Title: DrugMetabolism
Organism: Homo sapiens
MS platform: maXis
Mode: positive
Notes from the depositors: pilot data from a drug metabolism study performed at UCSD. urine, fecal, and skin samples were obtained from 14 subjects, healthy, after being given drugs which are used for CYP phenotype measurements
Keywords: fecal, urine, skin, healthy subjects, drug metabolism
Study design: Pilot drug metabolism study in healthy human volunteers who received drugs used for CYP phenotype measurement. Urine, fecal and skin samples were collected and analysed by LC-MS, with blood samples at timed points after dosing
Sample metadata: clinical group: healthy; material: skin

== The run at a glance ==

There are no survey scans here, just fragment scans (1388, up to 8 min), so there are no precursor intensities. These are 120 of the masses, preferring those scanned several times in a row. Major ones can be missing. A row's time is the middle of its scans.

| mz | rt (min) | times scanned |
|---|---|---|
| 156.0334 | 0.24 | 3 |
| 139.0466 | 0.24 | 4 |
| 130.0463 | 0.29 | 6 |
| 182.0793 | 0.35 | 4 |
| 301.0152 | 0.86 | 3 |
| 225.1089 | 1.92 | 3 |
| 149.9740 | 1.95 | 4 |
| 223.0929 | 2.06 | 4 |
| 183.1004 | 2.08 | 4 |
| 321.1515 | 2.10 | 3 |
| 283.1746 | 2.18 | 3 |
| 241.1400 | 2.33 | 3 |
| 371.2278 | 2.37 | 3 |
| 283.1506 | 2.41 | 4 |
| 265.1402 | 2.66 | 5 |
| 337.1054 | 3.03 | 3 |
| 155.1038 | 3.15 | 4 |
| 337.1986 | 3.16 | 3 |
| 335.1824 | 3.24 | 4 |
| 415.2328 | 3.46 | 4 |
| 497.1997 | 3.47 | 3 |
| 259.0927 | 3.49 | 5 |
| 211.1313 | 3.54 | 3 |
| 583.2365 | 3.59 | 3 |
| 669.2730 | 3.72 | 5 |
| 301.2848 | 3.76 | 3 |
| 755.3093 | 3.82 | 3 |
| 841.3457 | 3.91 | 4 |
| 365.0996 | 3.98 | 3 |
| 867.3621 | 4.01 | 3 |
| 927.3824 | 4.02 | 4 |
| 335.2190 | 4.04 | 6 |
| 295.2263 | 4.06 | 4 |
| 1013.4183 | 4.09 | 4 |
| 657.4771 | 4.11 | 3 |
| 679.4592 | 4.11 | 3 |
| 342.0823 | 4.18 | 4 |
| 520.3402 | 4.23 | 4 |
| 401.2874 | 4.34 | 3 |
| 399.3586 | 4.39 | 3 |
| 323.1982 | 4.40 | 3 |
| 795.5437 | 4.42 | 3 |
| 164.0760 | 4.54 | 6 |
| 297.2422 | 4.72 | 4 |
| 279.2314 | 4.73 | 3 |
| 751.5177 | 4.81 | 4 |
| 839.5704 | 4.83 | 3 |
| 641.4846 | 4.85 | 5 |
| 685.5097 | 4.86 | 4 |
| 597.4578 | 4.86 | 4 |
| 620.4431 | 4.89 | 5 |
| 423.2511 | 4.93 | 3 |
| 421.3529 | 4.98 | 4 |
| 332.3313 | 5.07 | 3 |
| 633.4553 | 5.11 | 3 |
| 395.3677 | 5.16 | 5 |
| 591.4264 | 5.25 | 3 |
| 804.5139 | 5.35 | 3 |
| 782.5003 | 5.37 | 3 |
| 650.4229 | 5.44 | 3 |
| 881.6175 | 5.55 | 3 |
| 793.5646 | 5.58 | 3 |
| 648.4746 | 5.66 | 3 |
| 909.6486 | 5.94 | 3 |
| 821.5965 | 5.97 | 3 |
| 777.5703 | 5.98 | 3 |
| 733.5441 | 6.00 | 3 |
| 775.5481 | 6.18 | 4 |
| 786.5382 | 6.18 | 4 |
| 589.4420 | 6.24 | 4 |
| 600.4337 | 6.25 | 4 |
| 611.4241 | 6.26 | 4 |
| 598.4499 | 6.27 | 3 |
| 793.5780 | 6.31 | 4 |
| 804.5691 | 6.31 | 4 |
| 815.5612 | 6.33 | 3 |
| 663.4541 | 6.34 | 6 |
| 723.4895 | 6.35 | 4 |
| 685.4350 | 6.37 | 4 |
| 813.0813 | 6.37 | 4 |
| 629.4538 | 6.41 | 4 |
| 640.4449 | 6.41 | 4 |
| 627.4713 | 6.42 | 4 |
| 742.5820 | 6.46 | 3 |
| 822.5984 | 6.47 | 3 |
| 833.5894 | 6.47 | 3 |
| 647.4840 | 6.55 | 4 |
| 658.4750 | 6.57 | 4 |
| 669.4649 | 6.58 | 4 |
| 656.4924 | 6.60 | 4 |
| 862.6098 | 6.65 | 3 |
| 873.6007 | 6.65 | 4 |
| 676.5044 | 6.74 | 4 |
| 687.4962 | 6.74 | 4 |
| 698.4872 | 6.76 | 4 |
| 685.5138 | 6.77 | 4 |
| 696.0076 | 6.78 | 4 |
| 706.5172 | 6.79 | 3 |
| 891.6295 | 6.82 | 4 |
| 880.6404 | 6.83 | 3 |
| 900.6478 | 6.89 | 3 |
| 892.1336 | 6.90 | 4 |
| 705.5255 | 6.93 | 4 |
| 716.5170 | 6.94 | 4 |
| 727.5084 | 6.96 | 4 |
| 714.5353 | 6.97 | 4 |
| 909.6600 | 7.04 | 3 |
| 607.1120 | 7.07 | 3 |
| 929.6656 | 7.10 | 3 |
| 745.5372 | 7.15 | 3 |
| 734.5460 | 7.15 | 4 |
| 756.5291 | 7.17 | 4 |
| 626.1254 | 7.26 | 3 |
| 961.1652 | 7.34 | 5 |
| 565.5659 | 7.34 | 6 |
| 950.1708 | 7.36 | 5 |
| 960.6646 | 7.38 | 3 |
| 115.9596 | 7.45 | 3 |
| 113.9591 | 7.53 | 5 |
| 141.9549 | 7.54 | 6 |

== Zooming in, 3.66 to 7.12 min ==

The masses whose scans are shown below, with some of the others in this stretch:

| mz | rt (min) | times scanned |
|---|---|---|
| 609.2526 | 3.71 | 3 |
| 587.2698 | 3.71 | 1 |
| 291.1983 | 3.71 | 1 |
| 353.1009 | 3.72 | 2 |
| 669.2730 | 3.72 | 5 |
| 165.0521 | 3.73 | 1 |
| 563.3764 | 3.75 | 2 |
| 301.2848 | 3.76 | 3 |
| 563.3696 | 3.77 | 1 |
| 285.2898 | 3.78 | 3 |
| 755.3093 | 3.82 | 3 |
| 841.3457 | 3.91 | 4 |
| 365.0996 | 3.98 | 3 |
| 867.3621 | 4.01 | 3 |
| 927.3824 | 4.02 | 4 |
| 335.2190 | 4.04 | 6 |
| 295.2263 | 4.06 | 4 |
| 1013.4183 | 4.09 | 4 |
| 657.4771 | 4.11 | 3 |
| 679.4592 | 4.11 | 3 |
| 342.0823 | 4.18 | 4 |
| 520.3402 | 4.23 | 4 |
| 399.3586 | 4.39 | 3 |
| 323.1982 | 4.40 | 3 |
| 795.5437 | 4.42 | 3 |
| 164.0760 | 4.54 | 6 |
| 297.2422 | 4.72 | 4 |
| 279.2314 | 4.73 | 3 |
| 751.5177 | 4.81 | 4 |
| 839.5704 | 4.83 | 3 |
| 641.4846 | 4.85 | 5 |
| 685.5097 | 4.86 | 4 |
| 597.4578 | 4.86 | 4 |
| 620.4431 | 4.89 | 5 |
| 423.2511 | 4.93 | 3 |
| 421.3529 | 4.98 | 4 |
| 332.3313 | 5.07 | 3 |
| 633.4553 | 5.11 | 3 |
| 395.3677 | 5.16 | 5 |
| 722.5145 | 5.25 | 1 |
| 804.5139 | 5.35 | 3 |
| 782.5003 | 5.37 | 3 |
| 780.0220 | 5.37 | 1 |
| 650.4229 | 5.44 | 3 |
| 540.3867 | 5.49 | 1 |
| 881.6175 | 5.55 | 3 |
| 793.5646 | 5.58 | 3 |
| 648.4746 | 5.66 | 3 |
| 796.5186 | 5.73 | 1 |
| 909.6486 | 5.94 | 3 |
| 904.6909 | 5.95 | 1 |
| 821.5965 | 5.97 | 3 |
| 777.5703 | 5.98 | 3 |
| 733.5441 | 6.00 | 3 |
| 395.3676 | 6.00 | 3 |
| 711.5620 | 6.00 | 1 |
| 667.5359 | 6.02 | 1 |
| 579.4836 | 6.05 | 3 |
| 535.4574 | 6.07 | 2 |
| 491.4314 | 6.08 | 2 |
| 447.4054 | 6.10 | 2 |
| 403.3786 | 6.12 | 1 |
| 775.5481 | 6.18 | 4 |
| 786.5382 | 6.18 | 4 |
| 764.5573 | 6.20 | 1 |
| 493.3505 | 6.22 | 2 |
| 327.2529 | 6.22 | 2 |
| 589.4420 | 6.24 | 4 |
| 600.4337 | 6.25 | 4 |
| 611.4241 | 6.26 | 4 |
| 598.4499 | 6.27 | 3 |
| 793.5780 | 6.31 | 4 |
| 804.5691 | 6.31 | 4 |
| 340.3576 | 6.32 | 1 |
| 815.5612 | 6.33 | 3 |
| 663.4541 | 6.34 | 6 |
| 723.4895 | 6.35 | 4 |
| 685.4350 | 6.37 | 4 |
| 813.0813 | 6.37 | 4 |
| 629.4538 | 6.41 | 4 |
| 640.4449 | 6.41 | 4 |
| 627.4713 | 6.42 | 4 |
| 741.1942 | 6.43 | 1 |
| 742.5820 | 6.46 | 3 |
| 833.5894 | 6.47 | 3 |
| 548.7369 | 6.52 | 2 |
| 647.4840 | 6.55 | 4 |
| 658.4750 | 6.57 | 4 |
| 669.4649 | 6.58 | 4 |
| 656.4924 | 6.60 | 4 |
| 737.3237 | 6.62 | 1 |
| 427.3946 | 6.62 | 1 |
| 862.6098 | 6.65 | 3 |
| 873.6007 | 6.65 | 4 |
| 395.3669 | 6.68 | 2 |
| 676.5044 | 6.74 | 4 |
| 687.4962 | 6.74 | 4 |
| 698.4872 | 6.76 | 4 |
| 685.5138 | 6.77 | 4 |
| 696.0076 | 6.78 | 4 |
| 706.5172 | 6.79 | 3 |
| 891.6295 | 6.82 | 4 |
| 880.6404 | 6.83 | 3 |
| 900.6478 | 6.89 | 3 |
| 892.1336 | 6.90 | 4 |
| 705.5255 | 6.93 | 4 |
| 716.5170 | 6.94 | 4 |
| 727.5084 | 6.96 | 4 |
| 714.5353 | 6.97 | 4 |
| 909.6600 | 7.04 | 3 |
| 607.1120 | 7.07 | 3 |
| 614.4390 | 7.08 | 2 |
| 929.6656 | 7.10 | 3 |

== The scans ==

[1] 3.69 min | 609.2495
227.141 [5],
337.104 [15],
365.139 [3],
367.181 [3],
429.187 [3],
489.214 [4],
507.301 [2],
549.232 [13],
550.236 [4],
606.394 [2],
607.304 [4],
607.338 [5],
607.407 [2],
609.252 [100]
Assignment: Neutral losses: C6H12O6 to 429.187. C28H42NaO13+; most likely C28H42O13 as [M+Na]+. No structure assigned. A better scan would help confirm this.

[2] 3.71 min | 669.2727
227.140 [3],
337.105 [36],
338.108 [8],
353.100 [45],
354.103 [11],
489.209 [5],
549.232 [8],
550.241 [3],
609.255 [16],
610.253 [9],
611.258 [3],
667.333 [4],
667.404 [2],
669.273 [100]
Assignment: Neutral losses: C6H12O6 to 489.209. Tentative composition C30H46NaO15+.

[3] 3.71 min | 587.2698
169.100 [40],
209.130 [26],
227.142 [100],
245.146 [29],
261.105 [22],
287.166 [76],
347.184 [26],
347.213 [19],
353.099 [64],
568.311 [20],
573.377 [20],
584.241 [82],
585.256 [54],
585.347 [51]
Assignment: Appears at about the same time as scan 1, and together they fit one molecule, C28H42O13, as [M+Na]+ there and [M+H]+ here. That would make the ion C28H43O13+.

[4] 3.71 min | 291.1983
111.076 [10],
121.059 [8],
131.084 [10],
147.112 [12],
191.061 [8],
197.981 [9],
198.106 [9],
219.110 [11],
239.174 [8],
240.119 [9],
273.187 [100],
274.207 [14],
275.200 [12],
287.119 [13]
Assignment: Neutral losses: H2O to 273.187. Tentative formulas, best first: C15H31O3S+ 0.13.

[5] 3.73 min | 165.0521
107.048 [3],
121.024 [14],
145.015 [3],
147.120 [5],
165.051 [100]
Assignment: Tentative composition C7H10NaO3+.

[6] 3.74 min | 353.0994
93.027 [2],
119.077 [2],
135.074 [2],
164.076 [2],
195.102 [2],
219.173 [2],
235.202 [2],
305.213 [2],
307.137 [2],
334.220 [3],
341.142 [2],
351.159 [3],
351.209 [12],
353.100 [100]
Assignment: Tentative composition C18H18NaO6+. Another ion of the same compound would help confirm this.

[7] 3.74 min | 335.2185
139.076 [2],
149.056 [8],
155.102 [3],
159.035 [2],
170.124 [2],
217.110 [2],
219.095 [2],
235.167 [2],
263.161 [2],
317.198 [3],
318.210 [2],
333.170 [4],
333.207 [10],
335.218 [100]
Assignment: Tentative composition C20H31O4+. A better scan would help confirm this.

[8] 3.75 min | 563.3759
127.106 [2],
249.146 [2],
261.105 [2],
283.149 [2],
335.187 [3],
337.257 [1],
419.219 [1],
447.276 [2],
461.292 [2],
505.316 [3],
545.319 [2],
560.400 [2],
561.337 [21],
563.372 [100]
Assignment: Tentative composition C27H56NaO10+. Another ion of the same compound would help confirm this.

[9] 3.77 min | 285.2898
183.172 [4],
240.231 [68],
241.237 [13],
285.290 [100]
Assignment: Neutral losses: C2H7N to 240.231. Tentatively N-[3-(Dimethylamino)propyl]dodecanamide, CCCCCCCCCCCC(=O)NCCCN(C)C or a related isomer (C17H36N2O, [M+H]+). A better scan would help confirm this.

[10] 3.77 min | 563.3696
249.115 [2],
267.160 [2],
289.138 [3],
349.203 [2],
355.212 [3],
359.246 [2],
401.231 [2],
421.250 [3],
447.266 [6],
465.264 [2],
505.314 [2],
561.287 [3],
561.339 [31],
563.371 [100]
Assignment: Tentative composition C27H56NaO10+. Another ion of the same compound would help confirm this.

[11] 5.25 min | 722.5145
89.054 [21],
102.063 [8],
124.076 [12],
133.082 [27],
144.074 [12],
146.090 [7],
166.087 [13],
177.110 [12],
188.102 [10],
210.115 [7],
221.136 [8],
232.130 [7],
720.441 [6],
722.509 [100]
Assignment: Tentative composition C41H73NO7P+. Another ion of the same compound would help confirm this.

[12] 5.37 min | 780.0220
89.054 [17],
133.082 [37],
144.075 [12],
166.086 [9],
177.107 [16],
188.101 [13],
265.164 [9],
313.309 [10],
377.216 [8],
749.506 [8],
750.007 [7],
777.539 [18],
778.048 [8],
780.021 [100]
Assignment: Neutral losses: CH2O to 750.007. Low-mass fragments fit 144.075 C5H10N3O2+.

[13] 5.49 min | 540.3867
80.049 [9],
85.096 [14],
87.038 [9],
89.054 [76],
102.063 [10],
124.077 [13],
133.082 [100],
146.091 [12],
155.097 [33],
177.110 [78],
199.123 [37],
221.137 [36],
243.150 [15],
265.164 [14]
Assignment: Tentative composition C28H55NNaO7+. Another ion of the same compound would help confirm this.

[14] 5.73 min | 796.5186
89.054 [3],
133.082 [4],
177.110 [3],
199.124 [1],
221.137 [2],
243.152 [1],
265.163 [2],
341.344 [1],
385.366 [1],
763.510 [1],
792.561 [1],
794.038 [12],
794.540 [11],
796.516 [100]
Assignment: Tentative composition C45H76NNaO7P+. Another ion of the same compound would help confirm this.

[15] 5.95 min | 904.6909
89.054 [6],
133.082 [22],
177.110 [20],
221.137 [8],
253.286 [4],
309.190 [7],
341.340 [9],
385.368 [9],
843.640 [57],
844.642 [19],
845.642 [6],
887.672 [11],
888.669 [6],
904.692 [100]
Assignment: Peaks explained: 887.672 C46H95O15+, 843.640 C44H91O14+, 341.340 C22H45O2+, 177.110 C8H17O4+. C46H98NO15+; most likely C46H94O15 as [M+NH4]+. No structure assigned. Likely class: Organooxygen compounds.
Candidates for C46H94O15 [M+NH4]+, with the chance of each:
  0.39 CCCCCCCCCCCCCCCCCCOCCOCCOCCOCCOCCOCCOCCOCCOCCOCCOCCOCCOCCOCCO
  0.61 other

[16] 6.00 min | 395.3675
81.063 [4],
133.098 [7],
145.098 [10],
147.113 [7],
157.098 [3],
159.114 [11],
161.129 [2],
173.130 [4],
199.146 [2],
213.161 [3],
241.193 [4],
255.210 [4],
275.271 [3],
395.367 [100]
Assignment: Tentative composition C29H47+. A better scan would help confirm this.

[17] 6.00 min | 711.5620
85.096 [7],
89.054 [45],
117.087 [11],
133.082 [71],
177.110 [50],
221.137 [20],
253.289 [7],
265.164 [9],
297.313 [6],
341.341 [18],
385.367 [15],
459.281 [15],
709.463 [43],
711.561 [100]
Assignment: The ion is C38H79O11+.

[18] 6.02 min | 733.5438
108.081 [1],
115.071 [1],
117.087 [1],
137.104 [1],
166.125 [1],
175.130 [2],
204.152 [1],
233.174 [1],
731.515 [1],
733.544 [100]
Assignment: The ion is C38H78NaO11+. Another ion of the same compound would help confirm this.

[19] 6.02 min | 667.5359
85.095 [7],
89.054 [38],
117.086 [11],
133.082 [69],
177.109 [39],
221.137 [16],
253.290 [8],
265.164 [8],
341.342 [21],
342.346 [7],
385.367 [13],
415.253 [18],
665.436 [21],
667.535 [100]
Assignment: Tentative composition C36H75O10+. Some main peaks are unassigned, so the spectrum may be mixed.

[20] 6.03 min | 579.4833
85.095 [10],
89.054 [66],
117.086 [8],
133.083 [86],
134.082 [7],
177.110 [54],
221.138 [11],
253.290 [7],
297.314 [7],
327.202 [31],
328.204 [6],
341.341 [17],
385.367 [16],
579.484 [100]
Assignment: The ion is C32H67O8+. A better scan would help confirm this.

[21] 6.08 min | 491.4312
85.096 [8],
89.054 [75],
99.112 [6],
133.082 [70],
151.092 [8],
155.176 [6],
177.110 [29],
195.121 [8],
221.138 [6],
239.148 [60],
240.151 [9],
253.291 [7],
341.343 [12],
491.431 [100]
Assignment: C28H59O6+; most likely C28H58O6 as [M+H]+. No structure assigned.

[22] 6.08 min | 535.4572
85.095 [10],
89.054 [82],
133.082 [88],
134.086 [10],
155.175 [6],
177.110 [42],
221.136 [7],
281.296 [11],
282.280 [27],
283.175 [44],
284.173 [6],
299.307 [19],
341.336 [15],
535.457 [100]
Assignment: Tentative composition C30H63O7+. Some main peaks are unassigned, so the spectrum may be mixed.

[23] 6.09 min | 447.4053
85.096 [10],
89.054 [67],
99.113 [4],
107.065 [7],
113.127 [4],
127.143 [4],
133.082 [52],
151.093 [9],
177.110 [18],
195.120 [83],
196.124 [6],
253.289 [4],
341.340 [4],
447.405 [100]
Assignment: C26H55O5+; most likely C26H54O5 as [M+H]+. No structure assigned.

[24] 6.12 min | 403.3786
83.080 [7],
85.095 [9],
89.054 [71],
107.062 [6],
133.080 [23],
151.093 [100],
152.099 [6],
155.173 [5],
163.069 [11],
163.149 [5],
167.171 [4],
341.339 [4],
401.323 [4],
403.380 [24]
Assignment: Tentative composition C24H51O4+. A better scan would help confirm this. Some main peaks are unassigned, so the spectrum may be mixed.

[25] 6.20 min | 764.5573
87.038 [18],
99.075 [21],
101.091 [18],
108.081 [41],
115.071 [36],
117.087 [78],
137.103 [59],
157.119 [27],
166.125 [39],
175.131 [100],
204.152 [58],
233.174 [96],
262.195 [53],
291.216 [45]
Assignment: A weak lead: HexCer 36:2;O3, C42H79NO9, [M+Na]+. Another ion of the same compound would help confirm this.

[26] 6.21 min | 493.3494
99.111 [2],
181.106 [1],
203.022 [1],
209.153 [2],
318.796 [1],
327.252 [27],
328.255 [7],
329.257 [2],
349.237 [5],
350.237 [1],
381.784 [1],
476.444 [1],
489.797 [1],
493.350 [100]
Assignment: Tentative composition C27H50NaO6+.

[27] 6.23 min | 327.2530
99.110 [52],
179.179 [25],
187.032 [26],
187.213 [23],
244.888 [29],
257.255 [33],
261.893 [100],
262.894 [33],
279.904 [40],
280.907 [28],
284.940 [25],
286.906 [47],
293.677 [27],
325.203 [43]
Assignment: Tentative composition C19H35O4+. A better scan would help confirm this.

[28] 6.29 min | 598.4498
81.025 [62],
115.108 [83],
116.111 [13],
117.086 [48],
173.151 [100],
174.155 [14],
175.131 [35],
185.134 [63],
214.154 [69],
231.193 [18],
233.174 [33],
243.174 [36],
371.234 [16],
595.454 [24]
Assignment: Tentative composition C30H64NO10+. A better scan would help confirm this.

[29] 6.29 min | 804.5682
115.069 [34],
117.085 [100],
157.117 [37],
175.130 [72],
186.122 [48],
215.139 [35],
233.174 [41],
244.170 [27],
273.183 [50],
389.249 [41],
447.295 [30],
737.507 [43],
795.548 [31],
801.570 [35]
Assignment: Tentative composition C45H79N3O7P+. Another ion of the same compound would help confirm this.

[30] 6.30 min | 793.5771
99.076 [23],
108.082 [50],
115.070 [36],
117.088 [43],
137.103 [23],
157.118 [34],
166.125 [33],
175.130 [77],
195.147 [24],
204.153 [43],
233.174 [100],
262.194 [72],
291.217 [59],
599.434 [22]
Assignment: Tentative composition C44H83NaO8P+. Another ion of the same compound would help confirm this. Some main peaks are unassigned, so the spectrum may be mixed.

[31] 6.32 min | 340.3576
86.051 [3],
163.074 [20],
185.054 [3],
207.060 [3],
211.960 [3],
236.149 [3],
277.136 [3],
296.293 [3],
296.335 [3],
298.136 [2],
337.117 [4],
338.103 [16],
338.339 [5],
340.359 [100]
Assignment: Tentative composition C22H46NO+. A better scan would help confirm this.

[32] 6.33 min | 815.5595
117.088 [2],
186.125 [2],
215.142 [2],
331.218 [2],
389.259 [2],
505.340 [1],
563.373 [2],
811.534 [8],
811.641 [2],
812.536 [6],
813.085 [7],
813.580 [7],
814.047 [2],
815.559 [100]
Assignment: Tentative composition C46H81NaO8P+. Another ion of the same compound would help confirm this.

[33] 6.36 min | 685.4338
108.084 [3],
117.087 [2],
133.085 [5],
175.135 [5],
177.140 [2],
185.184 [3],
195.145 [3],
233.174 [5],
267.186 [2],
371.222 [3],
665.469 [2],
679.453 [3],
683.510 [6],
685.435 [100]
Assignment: The ion is C42H63NaO4P+. Another ion of the same compound would help confirm this.

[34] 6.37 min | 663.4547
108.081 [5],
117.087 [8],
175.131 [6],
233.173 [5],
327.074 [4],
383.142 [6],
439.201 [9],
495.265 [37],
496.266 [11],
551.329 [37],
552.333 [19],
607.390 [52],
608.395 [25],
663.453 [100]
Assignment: The precursor loses C4H8 (butene) to 607.390. [M+H]+, C42H63O4P, CC(C)(C)c1ccc(OP(=O)(Oc2ccc(C(C)(C)C)cc2C(C)(C)C)Oc2ccc(C(C)(C)C)cc2C(C)(C)C)c(C(C)(C)C)c1, Tris(2,4-di-tert-butylphenyl)phosphate [level 2]

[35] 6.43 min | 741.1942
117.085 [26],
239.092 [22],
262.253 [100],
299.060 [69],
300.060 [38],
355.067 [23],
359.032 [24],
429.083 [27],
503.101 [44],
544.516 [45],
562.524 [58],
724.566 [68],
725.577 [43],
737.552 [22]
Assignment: Reads as siloxane background ion. A better scan would help confirm this.

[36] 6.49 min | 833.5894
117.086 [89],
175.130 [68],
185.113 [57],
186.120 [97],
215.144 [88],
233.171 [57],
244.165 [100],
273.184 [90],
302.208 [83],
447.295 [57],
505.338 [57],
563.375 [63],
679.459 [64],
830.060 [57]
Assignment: Tentative composition C48H83NO8P+. What was isolated is the M+1 isotope of that ion.

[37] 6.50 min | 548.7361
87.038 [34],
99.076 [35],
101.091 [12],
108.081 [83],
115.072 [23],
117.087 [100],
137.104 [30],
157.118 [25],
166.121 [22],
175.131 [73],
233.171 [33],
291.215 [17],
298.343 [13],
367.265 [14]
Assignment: Low-mass fragments fit 108.081 C7H10N+.

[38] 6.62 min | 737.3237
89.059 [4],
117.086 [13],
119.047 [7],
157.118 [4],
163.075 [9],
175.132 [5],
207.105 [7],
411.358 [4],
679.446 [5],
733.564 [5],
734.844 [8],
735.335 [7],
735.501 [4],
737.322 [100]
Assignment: Low-mass fragments fit 89.059 C4H9O2+. Possible markers: 89.059 (polyethylene glycol unit).

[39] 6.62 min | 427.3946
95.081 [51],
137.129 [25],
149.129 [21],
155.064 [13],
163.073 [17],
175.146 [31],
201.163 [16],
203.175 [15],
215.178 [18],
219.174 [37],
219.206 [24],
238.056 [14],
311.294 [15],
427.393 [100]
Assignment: Fragment formulas: 219.174 C15H23O+, 215.178 C16H23+, 201.163 C15H21+, 175.146 C13H19+. Tentative composition C30H51O+.

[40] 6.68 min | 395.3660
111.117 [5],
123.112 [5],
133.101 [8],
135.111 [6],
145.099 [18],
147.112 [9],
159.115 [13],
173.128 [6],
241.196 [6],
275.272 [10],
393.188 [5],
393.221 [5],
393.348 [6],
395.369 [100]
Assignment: Fragment formulas: 159.115 C12H15+, 145.099 C11H13+. Tentative composition C29H47+.

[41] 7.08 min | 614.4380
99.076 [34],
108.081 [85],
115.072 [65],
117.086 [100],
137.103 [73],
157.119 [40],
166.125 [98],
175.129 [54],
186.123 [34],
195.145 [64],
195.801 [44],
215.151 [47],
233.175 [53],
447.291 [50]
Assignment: Low-mass fragments fit 108.081 C7H10N+.

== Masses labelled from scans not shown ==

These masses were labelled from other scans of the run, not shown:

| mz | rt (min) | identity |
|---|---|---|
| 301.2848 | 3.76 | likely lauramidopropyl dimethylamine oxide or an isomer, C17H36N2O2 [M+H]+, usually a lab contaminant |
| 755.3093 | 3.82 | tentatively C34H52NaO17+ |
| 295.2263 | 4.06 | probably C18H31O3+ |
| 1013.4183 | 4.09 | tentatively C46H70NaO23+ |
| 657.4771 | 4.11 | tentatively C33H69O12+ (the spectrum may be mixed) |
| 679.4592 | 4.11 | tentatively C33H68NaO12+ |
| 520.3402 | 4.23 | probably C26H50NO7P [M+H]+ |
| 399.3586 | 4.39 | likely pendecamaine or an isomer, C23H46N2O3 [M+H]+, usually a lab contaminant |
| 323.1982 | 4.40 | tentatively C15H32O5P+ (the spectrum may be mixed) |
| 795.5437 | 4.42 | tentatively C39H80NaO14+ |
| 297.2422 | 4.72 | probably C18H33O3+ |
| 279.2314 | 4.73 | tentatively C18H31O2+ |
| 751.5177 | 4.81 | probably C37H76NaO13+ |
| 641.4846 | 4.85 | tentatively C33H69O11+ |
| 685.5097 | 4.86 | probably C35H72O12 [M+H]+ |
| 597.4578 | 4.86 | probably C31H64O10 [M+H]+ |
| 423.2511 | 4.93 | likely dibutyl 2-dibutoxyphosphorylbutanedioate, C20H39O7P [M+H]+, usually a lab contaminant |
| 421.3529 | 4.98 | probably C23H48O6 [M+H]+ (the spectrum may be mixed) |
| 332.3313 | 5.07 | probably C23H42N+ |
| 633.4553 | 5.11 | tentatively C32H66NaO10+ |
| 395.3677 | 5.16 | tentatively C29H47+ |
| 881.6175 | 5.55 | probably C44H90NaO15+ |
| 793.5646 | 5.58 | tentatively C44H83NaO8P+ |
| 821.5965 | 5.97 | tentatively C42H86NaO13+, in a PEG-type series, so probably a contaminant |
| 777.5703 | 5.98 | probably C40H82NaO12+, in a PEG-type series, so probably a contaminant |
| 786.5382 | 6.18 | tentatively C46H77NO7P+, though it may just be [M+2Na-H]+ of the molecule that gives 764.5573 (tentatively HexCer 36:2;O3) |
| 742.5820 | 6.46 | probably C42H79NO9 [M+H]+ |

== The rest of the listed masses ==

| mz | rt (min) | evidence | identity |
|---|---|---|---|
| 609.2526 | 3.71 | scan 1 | probably C28H42O13 [M+Na]+ |
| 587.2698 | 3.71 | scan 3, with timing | probably [M+H]+ of the molecule that gives 609.2526 (C28H42O13) |
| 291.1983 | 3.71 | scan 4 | not assigned |
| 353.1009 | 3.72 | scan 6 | tentatively C18H18NaO6+ |
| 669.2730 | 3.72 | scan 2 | tentatively C30H46NaO15+ |
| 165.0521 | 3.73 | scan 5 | tentatively C7H10NaO3+ |
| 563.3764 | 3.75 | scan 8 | tentatively C27H56NaO10+ |
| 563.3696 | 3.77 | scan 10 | tentatively C27H56NaO10+ |
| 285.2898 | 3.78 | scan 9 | tentatively N-[3-(Dimethylamino)propyl]dodecanamide or an isomer, C17H36N2O [M+H]+, usually a lab contaminant |
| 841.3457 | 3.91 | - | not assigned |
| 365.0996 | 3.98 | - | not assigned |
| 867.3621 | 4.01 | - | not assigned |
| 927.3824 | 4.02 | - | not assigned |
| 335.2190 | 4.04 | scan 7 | tentatively C20H31O4+ |
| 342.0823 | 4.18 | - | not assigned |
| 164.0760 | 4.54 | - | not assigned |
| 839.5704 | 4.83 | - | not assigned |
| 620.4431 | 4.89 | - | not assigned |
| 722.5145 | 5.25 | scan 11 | tentatively C41H73NO7P+ |
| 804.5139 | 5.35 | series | probably an ethoxylated polymer, in a series with steps of C2H4O |
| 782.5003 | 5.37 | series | probably an ethoxylated polymer, in a series with steps of C2H4O |
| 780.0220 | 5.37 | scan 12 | not assigned |
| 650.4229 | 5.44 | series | probably an ethoxylated polymer, in a series with steps of C2H4O |
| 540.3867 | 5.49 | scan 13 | tentatively C28H55NNaO7+ |
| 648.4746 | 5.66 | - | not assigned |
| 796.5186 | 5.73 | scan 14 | tentatively C45H76NNaO7P+, in a PEG-type series, so probably a contaminant |
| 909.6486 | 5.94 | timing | probably [M+Na]+ of the molecule that gives 904.6909 (C46H94O15) |
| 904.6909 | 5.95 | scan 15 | probably C46H94O15 [M+NH4]+ |
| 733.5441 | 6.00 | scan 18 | probably C38H78NaO11+, in a PEG-type series, so probably a contaminant |
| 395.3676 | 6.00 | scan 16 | tentatively C29H47+ |
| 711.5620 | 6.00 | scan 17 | probably C38H79O11+ |
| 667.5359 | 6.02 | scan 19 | tentatively C36H75O10+ (the spectrum may be mixed) |
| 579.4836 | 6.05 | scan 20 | probably C32H67O8+, in a PEG-type series, so probably a contaminant |
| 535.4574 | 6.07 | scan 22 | tentatively C30H63O7+ (the spectrum may be mixed), in a PEG-type series, so probably a contaminant |
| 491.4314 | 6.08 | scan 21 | probably C28H58O6 [M+H]+, in a PEG-type series, so probably a contaminant |
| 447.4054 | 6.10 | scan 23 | probably C26H54O5 [M+H]+, in a PEG-type series, so probably a contaminant |
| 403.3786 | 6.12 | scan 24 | tentatively C24H51O4+ (the spectrum may be mixed), in a PEG-type series, so probably a contaminant |
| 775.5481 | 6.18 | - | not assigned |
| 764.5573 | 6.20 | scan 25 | tentatively HexCer 36:2;O3, C42H79NO9 [M+Na]+ |
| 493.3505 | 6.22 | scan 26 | tentatively C27H50NaO6+ |
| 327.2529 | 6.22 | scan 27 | tentatively C19H35O4+ |
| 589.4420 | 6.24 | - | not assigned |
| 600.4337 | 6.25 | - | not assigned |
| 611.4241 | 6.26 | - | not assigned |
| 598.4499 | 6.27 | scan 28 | tentatively C30H64NO10+ |
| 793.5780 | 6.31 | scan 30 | tentatively C44H83NaO8P+ (the spectrum may be mixed) |
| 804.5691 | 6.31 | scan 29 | tentatively C45H79N3O7P+ |
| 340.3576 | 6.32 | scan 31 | tentatively C22H46NO+ |
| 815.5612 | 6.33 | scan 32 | tentatively C46H81NaO8P+ |
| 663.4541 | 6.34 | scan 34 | putatively Tris(2,4-di-tert-butylphenyl)phosphate, C42H63O4P [M+H]+, usually a lab contaminant |
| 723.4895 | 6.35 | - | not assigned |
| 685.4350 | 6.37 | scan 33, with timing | probably [M+Na]+ of the molecule that gives 663.4541 (putatively Tris(2,4-di-tert-butylphenyl)phosphate), usually a lab contaminant |
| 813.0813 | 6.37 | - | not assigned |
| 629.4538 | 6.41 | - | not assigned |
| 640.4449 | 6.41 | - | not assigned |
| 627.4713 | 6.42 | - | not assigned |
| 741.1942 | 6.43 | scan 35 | probably a siloxane background ion |
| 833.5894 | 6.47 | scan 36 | perhaps an isotope peak of C48H83NO8P+ |
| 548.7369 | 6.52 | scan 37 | not assigned |
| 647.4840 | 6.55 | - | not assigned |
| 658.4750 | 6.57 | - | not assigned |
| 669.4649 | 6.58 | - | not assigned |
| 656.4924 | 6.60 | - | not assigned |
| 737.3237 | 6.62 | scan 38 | not assigned |
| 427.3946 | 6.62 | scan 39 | tentatively C30H51O+ |
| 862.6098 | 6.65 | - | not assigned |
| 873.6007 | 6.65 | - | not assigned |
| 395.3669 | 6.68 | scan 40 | tentatively C29H47+ |
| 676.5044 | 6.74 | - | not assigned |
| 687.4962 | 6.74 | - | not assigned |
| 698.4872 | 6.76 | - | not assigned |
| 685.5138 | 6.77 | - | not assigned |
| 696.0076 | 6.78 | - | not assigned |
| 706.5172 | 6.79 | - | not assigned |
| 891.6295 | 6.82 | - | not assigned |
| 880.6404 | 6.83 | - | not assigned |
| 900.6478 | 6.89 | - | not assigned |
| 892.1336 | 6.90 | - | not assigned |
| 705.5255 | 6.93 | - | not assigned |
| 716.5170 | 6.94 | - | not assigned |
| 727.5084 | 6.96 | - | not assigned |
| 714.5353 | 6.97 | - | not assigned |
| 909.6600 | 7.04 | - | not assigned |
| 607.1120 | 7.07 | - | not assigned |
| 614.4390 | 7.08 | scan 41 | not assigned |
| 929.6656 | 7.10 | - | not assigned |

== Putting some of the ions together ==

- At 3.71 min, 2 masses probably come from one molecule, C28H42O13: 609.2526 [M+Na]+ and 587.2698 [M+H]+.
- At 5.95 min, 2 masses probably come from one molecule, C46H94O15: 904.6909 [M+NH4]+ and 909.6486 [M+Na]+.
- At 6.34 min, 2 masses probably come from one molecule, putatively Tris(2,4-di-tert-butylphenyl)phosphate (C42H63O4P), usually a lab contaminant: 663.4541 [M+H]+ and 685.4350 [M+Na]+.